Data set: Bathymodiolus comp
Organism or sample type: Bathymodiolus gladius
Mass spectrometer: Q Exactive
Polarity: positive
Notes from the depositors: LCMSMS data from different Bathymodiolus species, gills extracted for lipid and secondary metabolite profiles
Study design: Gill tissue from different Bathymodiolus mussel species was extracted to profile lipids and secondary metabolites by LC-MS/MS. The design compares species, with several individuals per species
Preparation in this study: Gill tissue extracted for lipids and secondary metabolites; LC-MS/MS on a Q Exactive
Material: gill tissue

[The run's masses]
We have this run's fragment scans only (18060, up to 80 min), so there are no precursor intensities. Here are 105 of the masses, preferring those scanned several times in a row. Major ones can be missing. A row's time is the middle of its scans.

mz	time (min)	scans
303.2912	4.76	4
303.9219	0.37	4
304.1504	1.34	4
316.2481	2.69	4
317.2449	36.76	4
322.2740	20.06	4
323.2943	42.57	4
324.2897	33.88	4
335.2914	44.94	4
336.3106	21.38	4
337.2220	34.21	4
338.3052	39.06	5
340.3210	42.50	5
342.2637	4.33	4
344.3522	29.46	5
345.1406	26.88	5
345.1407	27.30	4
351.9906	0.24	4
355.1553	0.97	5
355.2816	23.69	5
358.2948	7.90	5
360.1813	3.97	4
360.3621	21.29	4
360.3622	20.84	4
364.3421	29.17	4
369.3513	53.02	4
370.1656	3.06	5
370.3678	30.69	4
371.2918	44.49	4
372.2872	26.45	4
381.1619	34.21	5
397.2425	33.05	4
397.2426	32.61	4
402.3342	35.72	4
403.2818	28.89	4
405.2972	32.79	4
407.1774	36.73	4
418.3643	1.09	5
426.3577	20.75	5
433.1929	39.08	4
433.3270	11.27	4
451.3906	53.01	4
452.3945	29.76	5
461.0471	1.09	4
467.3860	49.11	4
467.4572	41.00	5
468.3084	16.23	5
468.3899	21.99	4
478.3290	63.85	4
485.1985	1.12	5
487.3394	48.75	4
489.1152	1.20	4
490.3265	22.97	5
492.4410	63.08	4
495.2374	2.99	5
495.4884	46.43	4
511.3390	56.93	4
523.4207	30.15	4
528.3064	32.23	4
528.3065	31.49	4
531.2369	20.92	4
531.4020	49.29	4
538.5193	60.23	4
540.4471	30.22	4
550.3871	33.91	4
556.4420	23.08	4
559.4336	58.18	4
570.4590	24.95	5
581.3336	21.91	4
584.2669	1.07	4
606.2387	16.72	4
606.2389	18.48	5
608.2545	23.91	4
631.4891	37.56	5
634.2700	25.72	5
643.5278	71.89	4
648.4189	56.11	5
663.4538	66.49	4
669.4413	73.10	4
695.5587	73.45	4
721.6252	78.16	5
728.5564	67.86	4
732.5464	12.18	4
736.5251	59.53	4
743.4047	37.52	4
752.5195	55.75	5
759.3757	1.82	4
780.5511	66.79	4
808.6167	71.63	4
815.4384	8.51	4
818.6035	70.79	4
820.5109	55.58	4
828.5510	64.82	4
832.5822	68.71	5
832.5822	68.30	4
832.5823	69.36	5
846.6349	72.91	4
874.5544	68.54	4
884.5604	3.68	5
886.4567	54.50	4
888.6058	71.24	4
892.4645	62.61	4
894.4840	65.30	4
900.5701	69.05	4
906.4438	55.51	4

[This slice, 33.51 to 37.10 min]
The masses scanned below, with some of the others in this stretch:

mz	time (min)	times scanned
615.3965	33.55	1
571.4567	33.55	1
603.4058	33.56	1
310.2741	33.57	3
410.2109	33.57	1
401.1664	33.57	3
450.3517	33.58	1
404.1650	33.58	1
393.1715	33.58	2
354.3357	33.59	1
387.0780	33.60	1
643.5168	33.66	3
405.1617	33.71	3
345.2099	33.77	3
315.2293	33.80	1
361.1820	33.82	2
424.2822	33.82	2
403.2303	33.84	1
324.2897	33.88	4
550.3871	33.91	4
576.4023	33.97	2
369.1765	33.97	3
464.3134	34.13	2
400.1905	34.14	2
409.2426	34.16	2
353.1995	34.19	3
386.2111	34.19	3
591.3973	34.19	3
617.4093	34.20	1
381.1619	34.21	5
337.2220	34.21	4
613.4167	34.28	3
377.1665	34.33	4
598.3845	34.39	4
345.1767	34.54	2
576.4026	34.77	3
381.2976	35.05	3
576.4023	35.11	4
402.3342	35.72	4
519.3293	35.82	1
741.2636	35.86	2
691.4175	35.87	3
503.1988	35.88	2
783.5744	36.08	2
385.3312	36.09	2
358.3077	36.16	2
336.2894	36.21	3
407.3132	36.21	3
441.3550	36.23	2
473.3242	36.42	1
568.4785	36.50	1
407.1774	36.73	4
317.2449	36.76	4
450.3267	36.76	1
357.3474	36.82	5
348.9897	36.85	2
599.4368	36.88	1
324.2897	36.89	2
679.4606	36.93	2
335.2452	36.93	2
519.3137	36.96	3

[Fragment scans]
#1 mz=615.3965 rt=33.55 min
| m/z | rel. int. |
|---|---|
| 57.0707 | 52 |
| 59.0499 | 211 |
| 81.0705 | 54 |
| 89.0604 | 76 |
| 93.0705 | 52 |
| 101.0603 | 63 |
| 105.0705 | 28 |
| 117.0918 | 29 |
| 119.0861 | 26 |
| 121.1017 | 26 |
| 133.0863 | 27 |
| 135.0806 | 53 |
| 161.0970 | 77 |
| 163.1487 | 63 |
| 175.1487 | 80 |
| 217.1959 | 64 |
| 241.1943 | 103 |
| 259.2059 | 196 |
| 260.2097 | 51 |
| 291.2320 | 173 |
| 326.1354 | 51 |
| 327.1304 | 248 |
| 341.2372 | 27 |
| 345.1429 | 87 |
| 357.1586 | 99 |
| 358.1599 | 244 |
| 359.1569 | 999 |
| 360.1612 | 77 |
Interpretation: Low-mass fragments fit 163.1487 C12H19+, 135.0806 C9H11O+, 101.0603 C5H9O2+, 93.0705 C7H9+, 89.0604 C4H9O2+, 81.0705 C6H9+. No confident formula. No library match.

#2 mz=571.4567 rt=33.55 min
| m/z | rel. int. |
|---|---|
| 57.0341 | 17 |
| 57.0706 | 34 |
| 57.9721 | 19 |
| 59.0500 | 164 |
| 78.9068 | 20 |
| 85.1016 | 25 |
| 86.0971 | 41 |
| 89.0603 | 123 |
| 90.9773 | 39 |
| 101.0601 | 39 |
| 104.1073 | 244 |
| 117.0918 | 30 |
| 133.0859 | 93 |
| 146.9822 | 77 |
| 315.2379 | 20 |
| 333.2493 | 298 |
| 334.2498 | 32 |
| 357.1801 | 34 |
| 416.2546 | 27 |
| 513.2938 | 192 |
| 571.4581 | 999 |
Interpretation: Low-mass fragments fit 133.0859 C6H13O3+, 117.0918 C6H13O2+, 104.1073 C5H14NO+, 101.0601 C5H9O2+, 89.0603 C4H9O2+, 86.0971 C5H12N+, 85.1016 C6H13+, 57.0341 C3H5O+. Often a marker: 133.0859 (polyethylene glycol unit), 104.1073 (choline), 89.0603 (polyethylene glycol unit); isomers are possible. No confident formula. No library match.

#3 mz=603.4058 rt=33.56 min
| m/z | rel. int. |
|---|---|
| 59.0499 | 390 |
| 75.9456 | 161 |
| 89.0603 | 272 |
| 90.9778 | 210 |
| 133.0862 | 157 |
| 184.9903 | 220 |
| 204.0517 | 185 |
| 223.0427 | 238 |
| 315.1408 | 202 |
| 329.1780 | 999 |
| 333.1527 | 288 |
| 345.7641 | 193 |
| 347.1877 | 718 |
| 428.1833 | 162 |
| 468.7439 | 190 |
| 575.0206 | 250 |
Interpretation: Low-mass fragments fit 133.0862 C6H13O3+, 89.0603 C4H9O2+. Often a marker: 133.0862 (polyethylene glycol unit), 89.0603 (polyethylene glycol unit); isomers are possible. No confident formula. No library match.

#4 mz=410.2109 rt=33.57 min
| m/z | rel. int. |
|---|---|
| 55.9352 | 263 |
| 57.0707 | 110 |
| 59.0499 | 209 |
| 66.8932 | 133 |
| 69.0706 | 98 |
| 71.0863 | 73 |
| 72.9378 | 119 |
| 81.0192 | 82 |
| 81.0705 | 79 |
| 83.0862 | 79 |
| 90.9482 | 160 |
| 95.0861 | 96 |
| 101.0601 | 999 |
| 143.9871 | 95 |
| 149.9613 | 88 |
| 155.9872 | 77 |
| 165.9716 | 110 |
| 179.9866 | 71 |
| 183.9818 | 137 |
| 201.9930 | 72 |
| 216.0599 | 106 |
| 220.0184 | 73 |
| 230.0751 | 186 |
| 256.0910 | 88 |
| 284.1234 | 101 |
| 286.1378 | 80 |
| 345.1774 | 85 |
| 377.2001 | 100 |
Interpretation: Low-mass fragments fit 101.0601 C5H9O2+, 95.0861 C7H11+, 83.0862 C6H11+, 81.0705 C6H9+, 69.0706 C5H9+. No confident formula. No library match.

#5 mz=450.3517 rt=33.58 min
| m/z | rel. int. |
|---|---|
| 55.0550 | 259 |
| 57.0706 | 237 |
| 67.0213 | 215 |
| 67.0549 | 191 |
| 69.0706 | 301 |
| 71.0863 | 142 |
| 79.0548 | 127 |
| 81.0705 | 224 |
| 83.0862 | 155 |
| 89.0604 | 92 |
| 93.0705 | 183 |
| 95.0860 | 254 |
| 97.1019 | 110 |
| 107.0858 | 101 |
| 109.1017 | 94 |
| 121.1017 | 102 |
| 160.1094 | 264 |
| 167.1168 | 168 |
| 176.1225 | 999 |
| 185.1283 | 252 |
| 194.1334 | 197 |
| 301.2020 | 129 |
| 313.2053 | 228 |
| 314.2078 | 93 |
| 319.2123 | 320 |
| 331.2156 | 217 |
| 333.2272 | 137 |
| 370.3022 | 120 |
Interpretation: Low-mass fragments fit 121.1017 C9H13+, 109.1017 C8H13+, 107.0858 C8H11+, 97.1019 C7H13+, 95.0860 C7H11+, 93.0705 C7H9+, 89.0604 C4H9O2+, 83.0862 C6H11+, 81.0705 C6H9+, 79.0548 C6H7+, 71.0863 C5H11+, 67.0549 C5H7+. No confident formula. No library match.

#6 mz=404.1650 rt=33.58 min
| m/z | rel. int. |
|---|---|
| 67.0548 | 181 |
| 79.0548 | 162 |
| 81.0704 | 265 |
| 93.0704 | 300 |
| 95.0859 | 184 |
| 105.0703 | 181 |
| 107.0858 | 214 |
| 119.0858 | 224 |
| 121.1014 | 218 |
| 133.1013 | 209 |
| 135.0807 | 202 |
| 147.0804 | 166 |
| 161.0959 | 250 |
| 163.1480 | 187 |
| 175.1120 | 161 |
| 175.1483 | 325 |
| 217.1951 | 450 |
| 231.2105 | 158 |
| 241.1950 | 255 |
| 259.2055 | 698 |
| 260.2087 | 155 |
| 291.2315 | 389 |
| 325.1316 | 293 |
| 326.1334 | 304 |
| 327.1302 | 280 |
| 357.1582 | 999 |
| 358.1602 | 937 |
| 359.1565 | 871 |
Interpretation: Mass differences fit CH2O2 to 358.1602. Low-mass fragments fit 135.0807 C9H11O+, 133.1013 C10H13+, 121.1014 C9H13+, 119.0858 C9H11+, 107.0858 C8H11+, 105.0703 C8H9+, 95.0859 C7H11+, 93.0704 C7H9+, 81.0704 C6H9+, 79.0548 C6H7+, 67.0548 C5H7+. No confident formula. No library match.

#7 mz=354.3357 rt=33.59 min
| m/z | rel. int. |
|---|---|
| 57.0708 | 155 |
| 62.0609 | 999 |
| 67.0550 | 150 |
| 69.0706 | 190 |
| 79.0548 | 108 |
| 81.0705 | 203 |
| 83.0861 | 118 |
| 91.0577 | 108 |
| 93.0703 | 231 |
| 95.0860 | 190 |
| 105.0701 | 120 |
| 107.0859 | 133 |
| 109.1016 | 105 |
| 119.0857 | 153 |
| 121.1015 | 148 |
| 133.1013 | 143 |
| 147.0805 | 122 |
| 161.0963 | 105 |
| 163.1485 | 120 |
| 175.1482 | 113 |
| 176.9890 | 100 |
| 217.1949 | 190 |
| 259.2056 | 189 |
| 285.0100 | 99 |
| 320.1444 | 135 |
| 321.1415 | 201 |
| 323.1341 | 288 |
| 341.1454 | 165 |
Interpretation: Fragments are those of a N-acylethanolamine. Mass fits NAE 20:1, C22H43NO2, as [M+H]+.
Fragment ions: m/z 57.0708 C4H9+; m/z 62.0609 C2H8NO+; m/z 67.0550 C5H7+; m/z 69.0706 C5H9+; m/z 79.0548 C6H7+; m/z 81.0705 C6H9+; m/z 83.0861 C6H11+; m/z 93.0703 C7H9+; m/z 95.0860 C7H11+; m/z 105.0701 C8H9+; m/z 107.0859 C8H11+; m/z 109.1016 C8H13+; m/z 119.0857 C9H11+; m/z 121.1015 C9H13+; m/z 133.1013 C10H13+; m/z 163.1485 C12H19+; m/z 175.1482 C13H19+

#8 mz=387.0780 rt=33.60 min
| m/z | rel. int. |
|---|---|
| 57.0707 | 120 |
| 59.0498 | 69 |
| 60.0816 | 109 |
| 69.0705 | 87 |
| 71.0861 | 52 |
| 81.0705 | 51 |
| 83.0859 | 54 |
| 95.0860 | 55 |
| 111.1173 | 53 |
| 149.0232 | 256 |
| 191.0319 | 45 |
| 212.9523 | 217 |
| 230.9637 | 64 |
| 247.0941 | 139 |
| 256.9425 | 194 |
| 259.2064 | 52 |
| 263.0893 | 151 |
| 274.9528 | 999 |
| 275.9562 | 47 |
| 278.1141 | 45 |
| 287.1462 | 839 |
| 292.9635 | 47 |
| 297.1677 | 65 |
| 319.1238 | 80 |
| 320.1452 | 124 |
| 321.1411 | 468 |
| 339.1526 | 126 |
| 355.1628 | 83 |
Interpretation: Low-mass fragments fit 111.1173 C8H15+, 95.0860 C7H11+, 83.0859 C6H11+, 81.0705 C6H9+, 71.0861 C5H11+, 69.0705 C5H9+. No confident formula. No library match.

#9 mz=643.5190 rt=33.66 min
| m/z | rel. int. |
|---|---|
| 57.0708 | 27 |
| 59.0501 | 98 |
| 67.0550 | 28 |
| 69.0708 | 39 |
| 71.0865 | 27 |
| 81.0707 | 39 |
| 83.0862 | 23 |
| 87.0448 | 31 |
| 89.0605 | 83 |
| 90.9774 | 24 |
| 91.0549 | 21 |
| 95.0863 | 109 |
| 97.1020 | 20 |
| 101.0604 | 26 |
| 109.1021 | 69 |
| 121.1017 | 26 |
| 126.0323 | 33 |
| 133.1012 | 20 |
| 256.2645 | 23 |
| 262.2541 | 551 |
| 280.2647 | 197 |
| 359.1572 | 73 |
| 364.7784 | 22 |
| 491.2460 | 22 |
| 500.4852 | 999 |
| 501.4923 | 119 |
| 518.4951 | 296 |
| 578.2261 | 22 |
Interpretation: Tentatively CCCCCCCCCC=CCCC=CC(O)C(COP(=O)(O)CCN)NC(=O)CCCCCCCCCCCCCCC or a related isomer (C36H71N2O5P, [M+H]+). (p = 0.52). Likely class: Sphingolipids.
Possible structures for C36H71N2O5P [M+H]+ (probability): CCCCCCCCCC=CCCC=CC(O)C(COP(=O)(O)CCN)NC(=O)CCCCCCCCCCCCCCC 0.38; not listed 0.62
Fragment ions: m/z 59.0501 C3H7O+; m/z 95.0863 C7H11+; m/z 109.1021 C8H13+; m/z 262.2541 C18H32N+; m/z 280.2647 C18H34NO+; m/z 500.4852 C34H62NO+; m/z 518.4951 C34H64NO2+

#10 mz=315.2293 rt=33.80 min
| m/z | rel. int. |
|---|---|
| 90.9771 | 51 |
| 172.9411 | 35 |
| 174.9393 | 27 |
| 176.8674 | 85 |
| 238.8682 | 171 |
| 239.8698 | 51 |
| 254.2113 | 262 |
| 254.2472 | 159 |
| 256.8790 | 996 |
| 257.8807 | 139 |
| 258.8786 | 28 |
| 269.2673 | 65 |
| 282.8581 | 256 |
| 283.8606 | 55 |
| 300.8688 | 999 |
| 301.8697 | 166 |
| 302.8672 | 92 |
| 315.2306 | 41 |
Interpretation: Tentative composition C19H32NaO2+. This ion alone may not settle the call. Much of the strong signal is not assigned to this ion.

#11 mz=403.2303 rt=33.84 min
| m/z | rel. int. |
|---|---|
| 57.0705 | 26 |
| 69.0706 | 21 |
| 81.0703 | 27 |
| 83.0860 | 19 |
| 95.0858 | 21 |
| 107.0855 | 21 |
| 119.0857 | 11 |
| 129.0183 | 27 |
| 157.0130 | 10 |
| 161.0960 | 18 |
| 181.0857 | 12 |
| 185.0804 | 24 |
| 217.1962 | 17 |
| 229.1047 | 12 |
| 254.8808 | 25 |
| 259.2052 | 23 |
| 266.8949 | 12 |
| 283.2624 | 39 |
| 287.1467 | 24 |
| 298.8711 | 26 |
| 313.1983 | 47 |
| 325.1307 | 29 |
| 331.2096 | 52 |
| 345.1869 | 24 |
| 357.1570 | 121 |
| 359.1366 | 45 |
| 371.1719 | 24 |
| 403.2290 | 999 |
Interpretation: Low-mass fragments fit 129.0183 C5H5O4+, 119.0857 C9H11+, 107.0855 C8H11+, 95.0858 C7H11+, 83.0860 C6H11+, 81.0703 C6H9+, 69.0706 C5H9+, 57.0705 C4H9+. No confident formula. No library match.

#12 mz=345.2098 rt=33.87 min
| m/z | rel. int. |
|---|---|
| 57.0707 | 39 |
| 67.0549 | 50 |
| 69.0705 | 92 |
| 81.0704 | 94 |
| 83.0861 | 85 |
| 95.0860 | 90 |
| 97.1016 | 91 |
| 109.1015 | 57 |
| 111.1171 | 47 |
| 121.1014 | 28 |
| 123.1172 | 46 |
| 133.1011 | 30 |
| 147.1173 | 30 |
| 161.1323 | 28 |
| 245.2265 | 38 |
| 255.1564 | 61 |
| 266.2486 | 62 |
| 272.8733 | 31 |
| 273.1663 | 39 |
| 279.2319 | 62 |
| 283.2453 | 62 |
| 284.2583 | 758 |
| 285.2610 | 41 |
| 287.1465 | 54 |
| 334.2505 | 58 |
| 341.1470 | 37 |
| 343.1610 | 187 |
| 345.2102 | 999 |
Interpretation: Low-mass fragments fit 123.1172 C9H15+, 111.1171 C8H15+, 109.1015 C8H13+, 97.1016 C7H13+, 95.0860 C7H11+, 83.0861 C6H11+, 81.0704 C6H9+, 69.0705 C5H9+, 67.0549 C5H7+. No confident formula. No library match.

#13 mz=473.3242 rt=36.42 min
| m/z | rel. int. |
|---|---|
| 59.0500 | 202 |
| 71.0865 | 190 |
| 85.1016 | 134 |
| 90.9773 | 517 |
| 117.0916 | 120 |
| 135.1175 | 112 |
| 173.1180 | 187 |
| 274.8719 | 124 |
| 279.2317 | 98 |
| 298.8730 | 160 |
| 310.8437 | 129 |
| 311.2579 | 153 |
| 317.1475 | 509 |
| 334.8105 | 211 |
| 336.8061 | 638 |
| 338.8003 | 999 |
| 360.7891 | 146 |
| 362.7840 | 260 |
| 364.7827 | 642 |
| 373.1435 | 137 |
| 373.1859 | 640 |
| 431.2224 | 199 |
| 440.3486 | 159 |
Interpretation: Low-mass fragments fit 173.1180 C9H17O3+, 135.1175 C10H15+, 117.0916 C6H13O2+, 85.1016 C6H13+. No confident formula. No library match.

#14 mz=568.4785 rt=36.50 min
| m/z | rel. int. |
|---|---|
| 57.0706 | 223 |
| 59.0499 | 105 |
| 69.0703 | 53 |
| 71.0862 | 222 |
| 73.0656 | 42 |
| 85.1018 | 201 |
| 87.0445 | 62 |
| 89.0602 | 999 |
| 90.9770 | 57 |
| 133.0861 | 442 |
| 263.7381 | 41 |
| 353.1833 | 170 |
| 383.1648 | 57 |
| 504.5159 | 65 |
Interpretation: Tentatively CCCCCCCCCCCCCCCCOCCOCCOCCOCCOCCOCCOCCO or a related isomer (C30H62O8, [M+NH4]+). (p = 0.64). Likely class: Organooxygen compounds.
Fragment ions: m/z 57.0706 C4H9+; m/z 59.0499 C3H7O+; m/z 69.0703 C5H9+; m/z 71.0862 C5H11+; m/z 73.0656 C4H9O+; m/z 85.1018 C6H13+; m/z 87.0445 C4H7O2+

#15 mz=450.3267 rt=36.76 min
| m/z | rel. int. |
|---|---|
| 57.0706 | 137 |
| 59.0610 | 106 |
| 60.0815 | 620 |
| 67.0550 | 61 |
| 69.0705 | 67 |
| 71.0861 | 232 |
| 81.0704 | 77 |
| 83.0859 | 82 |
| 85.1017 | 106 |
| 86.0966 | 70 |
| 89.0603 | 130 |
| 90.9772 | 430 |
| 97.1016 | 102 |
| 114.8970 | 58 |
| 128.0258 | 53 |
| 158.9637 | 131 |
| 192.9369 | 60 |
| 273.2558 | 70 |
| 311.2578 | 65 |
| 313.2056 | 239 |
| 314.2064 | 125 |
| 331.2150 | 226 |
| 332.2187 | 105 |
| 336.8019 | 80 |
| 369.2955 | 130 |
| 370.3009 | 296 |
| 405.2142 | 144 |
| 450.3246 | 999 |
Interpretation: Low-mass fragments fit 97.1016 C7H13+, 89.0603 C4H9O2+, 86.0966 C5H12N+, 85.1017 C6H13+, 83.0859 C6H11+, 81.0704 C6H9+, 71.0861 C5H11+, 69.0705 C5H9+, 59.0610 C2H7N2+, 57.0706 C4H9+. Often a marker: 89.0603 (polyethylene glycol unit); isomers are possible. No confident formula. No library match.

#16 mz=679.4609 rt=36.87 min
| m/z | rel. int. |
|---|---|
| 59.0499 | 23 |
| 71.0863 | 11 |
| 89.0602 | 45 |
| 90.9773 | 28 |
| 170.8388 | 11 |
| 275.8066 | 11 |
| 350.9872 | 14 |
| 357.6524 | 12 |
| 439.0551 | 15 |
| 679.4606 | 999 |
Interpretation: Composition C33H68NaO12+; not identified further. This ion alone may not settle the call.

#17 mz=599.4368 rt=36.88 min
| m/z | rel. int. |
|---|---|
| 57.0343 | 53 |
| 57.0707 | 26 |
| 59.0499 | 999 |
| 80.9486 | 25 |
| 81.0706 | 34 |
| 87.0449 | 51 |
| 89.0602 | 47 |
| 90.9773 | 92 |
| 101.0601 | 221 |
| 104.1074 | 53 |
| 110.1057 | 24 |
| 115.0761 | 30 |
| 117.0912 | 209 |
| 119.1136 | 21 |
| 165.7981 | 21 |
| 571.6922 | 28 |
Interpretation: Tentatively CC(O)COC(C)COC(C)COC(C)COC(C)COCC(C)OCC(C)OCC(C)OCC(C)OCC(C)O or a related isomer (C30H62O11, [M+H]+). (p = 0.52). Likely class: Organooxygen compounds.
Fragment ions: m/z 57.0343 C3H5O+; m/z 59.0499 C3H7O+; m/z 87.0449 C4H7O2+; m/z 89.0602 C4H9O2+; m/z 101.0601 C5H9O2+; m/z 117.0912 C6H13O2+

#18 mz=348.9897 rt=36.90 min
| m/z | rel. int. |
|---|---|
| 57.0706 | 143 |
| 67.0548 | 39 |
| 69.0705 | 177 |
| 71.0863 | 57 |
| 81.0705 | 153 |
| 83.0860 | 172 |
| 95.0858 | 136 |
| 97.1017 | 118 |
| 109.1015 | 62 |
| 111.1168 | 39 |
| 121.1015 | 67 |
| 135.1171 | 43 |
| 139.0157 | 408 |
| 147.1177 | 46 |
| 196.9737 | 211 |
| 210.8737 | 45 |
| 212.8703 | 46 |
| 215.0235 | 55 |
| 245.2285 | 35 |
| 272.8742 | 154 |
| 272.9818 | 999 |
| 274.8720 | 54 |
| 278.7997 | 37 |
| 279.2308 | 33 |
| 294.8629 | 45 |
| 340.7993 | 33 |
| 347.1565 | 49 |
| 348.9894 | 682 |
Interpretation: Composition C9H18Cl3NaO4P+; not identified further.

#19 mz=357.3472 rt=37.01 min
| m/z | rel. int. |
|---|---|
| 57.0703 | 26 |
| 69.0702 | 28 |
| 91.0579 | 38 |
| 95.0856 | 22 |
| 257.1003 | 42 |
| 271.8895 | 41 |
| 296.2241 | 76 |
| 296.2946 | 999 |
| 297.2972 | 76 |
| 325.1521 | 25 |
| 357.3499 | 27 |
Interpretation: Tentative composition C21H45N2O2+.

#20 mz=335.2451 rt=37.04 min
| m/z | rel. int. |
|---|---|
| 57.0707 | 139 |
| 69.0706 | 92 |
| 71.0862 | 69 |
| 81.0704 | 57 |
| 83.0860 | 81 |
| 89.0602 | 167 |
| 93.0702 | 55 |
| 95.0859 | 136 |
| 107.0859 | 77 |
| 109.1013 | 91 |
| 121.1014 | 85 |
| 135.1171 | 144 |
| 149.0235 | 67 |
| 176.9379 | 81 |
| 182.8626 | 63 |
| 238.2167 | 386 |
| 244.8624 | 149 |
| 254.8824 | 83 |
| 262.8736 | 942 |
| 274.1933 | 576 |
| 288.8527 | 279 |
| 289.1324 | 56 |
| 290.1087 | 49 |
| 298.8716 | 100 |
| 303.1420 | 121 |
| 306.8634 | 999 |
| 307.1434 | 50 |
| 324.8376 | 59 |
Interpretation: Low-mass fragments fit 135.1171 C10H15+, 121.1014 C9H13+, 109.1013 C8H13+, 107.0859 C8H11+, 95.0859 C7H11+, 93.0702 C7H9+, 89.0602 C4H9O2+, 83.0860 C6H11+, 81.0704 C6H9+, 71.0862 C5H11+, 69.0706 C5H9+. Often a marker: 89.0602 (polyethylene glycol unit); isomers are possible. No confident formula. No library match.

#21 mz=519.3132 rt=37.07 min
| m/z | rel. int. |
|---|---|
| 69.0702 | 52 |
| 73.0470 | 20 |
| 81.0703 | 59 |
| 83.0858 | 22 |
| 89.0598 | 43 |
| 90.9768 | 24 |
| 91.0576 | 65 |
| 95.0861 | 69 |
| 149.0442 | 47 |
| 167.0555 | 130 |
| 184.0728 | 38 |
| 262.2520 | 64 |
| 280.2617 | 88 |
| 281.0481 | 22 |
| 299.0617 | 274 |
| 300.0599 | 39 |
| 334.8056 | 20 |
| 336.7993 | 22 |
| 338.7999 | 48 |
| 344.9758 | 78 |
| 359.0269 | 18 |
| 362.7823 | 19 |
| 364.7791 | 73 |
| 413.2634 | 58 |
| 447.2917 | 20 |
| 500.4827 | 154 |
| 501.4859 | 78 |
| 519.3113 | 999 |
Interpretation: Reads as siloxane background ion. This scan alone may not settle the call. (p = 0.93)

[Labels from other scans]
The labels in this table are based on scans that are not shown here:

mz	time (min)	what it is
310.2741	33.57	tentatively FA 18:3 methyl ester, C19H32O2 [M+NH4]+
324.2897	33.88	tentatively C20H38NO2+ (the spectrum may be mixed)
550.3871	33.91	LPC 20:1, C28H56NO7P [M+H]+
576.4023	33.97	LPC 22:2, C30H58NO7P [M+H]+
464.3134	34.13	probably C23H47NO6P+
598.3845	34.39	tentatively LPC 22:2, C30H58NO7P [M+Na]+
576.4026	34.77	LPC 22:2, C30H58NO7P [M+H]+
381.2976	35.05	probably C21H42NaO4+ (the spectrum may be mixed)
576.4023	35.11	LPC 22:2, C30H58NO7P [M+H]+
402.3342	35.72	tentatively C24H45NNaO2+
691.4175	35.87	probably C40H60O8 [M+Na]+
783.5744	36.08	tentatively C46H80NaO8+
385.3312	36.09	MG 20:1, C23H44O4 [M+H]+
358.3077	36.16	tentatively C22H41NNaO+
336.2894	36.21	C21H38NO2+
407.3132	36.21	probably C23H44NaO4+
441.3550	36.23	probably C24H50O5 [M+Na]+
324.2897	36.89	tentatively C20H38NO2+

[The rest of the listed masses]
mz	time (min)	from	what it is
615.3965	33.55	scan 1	unlabelled
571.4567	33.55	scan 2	unlabelled
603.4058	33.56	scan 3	unlabelled
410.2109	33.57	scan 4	unlabelled
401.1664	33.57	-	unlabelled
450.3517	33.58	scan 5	unlabelled
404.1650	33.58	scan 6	unlabelled
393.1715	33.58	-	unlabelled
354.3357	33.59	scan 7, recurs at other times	NAE 20:1, C22H43NO2 [M+H]+ (perhaps background, or a peak's tail)
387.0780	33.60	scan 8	unlabelled
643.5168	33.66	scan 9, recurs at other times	tentatively CCCCCCCCCC=CCCC=CC(O)C(COP(=O)(O)CCN)NC(=O)CCCCCCCCCCCCCCC or an isomer, C36H71N2O5P [M+H]+ (perhaps background, or a peak's tail)
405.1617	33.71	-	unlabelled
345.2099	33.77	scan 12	unlabelled
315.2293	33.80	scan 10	tentatively C19H32NaO2+ (the spectrum may be mixed)
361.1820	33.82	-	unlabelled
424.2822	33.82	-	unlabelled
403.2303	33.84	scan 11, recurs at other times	unlabelled (perhaps background, or a peak's tail)
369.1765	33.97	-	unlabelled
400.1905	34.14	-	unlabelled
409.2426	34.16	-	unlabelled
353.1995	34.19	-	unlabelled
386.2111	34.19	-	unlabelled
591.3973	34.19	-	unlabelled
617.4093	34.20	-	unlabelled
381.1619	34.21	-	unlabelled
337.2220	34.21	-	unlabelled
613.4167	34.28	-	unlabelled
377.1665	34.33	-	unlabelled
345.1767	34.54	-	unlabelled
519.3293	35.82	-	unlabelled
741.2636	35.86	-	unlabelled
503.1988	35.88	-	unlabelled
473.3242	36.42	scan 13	unlabelled
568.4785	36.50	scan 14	tentatively CCCCCCCCCCCCCCCCOCCOCCOCCOCCOCCOCCOCCO or an isomer, C30H62O8 [M+NH4]+, usually a lab contaminant
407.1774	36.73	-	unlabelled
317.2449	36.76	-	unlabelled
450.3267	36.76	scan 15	unlabelled
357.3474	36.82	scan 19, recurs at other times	tentatively C21H45N2O2+ (perhaps background, or a peak's tail)
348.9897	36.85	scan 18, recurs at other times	probably C9H18Cl3NaO4P+ (perhaps background, or a peak's tail)
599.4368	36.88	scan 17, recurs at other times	tentatively CC(O)COC(C)COC(C)COC(C)COC(C)COCC(C)OCC(C)OCC(C)OCC(C)OCC(C)O or an isomer, C30H62O11 [M+H]+, usually a lab contaminant (perhaps background, or a peak's tail)
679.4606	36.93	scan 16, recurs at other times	probably C33H68NaO12+ (perhaps background, or a peak's tail)
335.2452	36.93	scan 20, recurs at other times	unlabelled (perhaps background, or a peak's tail)
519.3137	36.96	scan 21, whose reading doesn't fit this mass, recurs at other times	unlabelled (perhaps background, or a peak's tail)